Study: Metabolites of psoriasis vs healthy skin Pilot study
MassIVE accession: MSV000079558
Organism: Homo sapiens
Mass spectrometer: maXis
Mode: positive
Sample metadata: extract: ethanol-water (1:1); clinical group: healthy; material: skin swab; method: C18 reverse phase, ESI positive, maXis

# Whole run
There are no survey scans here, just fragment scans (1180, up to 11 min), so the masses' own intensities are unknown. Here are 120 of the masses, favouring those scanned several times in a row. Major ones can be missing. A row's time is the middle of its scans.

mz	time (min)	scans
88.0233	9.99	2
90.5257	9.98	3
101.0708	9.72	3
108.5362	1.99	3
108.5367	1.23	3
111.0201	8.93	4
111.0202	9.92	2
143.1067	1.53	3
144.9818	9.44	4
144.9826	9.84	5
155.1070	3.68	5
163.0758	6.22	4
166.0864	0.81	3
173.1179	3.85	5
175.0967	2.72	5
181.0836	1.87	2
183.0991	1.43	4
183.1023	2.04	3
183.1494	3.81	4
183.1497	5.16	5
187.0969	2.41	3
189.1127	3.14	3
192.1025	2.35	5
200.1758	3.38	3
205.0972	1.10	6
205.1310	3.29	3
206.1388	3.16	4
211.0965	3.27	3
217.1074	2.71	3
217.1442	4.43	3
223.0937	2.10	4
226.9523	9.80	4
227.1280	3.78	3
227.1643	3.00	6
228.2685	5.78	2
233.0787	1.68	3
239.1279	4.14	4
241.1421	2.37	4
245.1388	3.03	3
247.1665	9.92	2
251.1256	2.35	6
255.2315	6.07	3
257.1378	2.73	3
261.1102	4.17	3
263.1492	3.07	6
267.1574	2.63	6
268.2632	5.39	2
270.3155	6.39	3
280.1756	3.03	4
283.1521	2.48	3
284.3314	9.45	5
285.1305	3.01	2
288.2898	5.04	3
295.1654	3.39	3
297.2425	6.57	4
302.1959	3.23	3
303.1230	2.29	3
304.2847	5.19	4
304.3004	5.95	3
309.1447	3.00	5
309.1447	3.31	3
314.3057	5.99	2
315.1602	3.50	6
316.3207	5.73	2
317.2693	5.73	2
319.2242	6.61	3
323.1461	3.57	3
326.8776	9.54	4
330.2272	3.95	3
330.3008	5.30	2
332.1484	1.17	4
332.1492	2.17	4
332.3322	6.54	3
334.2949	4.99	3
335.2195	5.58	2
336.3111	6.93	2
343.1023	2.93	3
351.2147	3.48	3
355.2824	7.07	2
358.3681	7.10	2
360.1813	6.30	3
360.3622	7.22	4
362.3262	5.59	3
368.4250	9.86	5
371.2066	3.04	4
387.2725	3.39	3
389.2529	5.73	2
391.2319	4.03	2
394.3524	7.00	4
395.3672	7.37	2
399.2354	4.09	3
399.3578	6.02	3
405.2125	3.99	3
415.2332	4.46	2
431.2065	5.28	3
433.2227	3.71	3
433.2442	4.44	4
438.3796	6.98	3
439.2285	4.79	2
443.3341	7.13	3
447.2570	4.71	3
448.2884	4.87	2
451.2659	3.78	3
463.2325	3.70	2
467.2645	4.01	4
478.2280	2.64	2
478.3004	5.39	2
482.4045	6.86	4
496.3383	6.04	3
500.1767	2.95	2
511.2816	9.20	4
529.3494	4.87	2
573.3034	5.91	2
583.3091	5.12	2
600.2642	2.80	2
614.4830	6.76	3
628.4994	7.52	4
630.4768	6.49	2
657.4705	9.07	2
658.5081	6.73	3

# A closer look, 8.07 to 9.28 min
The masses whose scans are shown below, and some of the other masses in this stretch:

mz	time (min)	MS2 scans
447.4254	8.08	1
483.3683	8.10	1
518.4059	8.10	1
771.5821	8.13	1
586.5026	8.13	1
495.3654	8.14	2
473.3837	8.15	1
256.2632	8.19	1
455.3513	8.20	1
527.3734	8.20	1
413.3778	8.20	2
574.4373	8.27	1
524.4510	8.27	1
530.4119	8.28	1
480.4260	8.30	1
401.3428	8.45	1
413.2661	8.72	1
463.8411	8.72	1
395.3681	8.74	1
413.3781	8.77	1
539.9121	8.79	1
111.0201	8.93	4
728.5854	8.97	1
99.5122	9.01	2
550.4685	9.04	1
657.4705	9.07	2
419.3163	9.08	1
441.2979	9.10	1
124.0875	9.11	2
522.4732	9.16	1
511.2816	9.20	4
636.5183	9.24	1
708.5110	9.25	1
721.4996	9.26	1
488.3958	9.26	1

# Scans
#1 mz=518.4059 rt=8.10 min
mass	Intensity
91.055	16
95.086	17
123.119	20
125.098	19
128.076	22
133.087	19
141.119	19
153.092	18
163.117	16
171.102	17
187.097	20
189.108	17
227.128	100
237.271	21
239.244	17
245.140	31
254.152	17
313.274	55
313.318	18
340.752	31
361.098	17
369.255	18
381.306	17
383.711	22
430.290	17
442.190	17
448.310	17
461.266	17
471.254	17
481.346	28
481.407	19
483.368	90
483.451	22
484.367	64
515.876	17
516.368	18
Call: Ion formula probably C28H56NO7+.

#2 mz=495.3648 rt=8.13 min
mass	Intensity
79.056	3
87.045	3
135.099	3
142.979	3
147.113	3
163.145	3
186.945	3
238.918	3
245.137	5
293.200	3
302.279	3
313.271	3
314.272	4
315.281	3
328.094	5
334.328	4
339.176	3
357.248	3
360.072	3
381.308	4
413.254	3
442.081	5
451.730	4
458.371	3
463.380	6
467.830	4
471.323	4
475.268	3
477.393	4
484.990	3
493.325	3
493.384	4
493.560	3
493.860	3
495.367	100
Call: Ion formula probably C27H52NaO6+. This ion alone may not settle the call.

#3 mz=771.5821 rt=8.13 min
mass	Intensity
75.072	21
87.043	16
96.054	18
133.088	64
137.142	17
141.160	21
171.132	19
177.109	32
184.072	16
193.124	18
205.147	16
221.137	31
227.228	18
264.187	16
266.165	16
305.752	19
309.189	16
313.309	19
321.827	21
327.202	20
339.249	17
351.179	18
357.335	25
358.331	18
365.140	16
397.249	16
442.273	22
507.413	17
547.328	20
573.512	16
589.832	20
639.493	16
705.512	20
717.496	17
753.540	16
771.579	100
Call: Ion formula probably C40H83O13+. This ion alone may not settle the call.

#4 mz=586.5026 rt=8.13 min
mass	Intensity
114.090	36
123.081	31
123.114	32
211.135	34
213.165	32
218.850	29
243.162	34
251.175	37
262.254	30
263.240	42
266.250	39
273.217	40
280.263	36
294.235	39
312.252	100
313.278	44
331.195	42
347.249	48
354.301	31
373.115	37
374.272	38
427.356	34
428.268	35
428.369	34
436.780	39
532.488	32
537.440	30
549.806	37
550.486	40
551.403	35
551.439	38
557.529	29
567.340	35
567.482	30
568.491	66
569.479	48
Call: Ion formula probably C34H68NO6+. This scan alone may not settle the call.

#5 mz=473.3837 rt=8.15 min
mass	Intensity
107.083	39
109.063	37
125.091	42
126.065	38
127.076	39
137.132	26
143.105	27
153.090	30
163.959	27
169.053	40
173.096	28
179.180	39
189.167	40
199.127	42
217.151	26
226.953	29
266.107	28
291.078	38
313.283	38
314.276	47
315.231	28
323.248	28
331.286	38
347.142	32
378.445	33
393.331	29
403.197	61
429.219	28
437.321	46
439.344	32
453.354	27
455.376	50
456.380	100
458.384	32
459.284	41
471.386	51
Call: Composition C27H53O6+; not identified further. This scan alone may not settle the call. Some main peaks are unassigned, so the spectrum may be mixed.

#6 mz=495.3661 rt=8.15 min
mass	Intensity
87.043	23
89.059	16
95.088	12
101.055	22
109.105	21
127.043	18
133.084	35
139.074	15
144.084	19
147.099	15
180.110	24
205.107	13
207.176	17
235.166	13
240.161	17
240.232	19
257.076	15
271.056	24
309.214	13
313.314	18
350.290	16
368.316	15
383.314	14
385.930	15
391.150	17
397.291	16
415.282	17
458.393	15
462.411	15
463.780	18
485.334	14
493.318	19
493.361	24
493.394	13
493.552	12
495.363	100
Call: Composition C27H52NaO6+; not identified further. This ion alone may not settle the call.

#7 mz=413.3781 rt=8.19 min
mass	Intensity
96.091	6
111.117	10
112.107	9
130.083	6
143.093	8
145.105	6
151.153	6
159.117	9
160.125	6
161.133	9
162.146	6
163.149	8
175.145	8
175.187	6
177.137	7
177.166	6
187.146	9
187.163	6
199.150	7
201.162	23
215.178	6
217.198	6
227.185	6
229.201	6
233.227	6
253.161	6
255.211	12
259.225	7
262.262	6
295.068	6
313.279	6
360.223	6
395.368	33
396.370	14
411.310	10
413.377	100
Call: Composition C29H49O+; not identified further.

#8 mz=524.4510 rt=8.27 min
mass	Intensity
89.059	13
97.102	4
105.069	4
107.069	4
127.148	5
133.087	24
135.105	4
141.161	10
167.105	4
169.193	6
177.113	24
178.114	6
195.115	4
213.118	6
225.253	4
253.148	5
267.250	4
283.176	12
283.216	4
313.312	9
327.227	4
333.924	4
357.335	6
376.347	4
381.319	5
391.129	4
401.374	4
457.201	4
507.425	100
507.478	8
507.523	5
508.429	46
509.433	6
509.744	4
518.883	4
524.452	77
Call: Ion C28H62NO7+, likely [M+NH4]+ of C28H58O7; structure open. Class: Organooxygen compounds.
Structure candidates for C28H58O7 [M+NH4]+, most likely first:
- 0.52 CCCCCCCCCCCCCCCCOCCOCCOCCOCCOCCOCCO
- 0.48 other
Peaks:
- 524.452 C28H62NO7+ precursor
- 507.425 C28H59O7+ loss of NH3
- 283.176 C12H27O7+
- 127.148 C9H19+
- 97.102 C7H13+

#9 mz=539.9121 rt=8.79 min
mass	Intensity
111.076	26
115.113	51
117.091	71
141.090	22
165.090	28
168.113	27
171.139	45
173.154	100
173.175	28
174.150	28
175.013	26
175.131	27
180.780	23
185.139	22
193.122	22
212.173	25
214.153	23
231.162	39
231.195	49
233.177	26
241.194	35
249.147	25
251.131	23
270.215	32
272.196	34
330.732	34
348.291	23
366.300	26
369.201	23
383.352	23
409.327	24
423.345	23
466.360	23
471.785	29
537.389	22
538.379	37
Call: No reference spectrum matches. Formula: undetermined. By mass alone: 173.154 C10H21O2+, 117.091 C6H13O2+.

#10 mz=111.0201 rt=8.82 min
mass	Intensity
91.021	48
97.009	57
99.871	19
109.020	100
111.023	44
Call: Ion formula probably C2H8O3P+. This scan alone may not settle the call. Some main peaks are unassigned, so the spectrum may be mixed.

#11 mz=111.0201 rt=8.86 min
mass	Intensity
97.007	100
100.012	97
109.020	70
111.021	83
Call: Ion formula probably C2H8O3P+. This scan alone may not settle the call. Some main peaks are unassigned, so the spectrum may be mixed.

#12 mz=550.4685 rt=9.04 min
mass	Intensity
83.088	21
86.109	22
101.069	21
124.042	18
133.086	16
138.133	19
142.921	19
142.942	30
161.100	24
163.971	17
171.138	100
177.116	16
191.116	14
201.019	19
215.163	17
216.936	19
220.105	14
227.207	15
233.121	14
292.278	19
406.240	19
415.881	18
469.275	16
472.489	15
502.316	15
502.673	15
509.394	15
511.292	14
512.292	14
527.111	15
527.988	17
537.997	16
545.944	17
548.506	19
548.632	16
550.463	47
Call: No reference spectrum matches. Formula: undetermined. By mass alone: 171.138 C10H19O2+, 133.086 C6H13O3+. Possible markers: 133.086 (polyethylene glycol unit).

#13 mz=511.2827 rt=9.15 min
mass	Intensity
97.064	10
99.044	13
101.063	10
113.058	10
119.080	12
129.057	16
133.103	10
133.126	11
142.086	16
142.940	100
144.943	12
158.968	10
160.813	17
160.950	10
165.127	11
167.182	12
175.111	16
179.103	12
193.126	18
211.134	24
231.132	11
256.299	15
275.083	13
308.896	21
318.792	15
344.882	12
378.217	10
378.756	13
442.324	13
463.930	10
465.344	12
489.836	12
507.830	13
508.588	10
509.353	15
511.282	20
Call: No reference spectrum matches. Formula: undetermined. By mass alone: 142.086 C7H12NO2+, 99.044 C5H7O2+.

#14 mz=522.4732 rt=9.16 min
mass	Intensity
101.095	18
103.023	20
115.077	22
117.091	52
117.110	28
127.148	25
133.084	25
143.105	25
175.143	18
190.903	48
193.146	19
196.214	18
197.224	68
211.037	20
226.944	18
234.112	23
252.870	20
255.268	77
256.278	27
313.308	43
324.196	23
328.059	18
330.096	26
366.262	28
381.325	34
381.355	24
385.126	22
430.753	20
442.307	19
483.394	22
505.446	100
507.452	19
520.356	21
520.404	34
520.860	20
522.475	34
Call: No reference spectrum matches. Formula: undetermined. Precursor loses NH3 to 505.446. By mass alone: 127.148 C9H19+, 117.091 C6H13O2+.

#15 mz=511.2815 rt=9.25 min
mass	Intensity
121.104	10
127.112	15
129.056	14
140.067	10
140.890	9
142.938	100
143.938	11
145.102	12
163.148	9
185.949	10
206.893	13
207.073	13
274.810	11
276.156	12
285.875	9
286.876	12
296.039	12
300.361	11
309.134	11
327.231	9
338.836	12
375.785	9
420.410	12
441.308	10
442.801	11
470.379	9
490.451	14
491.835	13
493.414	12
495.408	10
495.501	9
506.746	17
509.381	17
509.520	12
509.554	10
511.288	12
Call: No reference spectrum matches. Formula: undetermined. By mass alone: 163.148 C12H19+, 127.112 C8H15O+.

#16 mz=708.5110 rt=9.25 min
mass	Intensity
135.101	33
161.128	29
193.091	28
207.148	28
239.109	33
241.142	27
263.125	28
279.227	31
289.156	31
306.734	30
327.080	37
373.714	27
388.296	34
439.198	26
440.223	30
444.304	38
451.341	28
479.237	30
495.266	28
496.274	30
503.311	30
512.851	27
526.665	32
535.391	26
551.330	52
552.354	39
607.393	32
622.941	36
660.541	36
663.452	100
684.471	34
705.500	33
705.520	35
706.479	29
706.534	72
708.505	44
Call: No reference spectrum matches. Formula: undetermined. Precursor loses C2H7N to 663.452. By mass alone: 135.101 C6H15O3+.

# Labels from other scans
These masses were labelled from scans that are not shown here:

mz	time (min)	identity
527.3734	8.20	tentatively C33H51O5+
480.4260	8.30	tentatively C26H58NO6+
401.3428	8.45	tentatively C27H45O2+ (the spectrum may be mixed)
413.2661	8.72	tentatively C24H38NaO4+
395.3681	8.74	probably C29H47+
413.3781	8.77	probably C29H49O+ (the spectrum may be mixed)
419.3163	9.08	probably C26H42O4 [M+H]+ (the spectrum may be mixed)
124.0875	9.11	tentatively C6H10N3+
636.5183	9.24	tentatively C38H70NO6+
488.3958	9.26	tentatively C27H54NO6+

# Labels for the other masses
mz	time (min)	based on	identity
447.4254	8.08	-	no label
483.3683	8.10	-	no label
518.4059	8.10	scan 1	tentatively C28H56NO7+
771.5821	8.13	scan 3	tentatively C40H83O13+
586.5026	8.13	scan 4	tentatively C34H68NO6+
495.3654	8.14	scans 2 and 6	tentatively C27H52NaO6+
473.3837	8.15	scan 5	probably C27H53O6+ (the spectrum may be mixed)
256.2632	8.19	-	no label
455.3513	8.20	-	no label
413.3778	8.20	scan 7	probably C29H49O+
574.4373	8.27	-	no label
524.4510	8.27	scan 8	probably C28H58O7 [M+NH4]+
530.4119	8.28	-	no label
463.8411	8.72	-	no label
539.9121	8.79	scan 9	no label
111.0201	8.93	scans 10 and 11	tentatively C2H8O3P+ (the spectrum may be mixed)
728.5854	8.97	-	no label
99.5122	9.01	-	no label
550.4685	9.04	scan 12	no label
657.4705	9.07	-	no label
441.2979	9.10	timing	probably [M+Na]+ of the molecule that gives 419.3163 (C26H42O4)
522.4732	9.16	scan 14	no label
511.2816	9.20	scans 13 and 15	no label
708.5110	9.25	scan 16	no label
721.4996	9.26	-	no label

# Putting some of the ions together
- At 9.08 min, 2 masses probably come from one molecule, C26H42O4: 419.3163 [M+H]+ and 441.2979 [M+Na]+.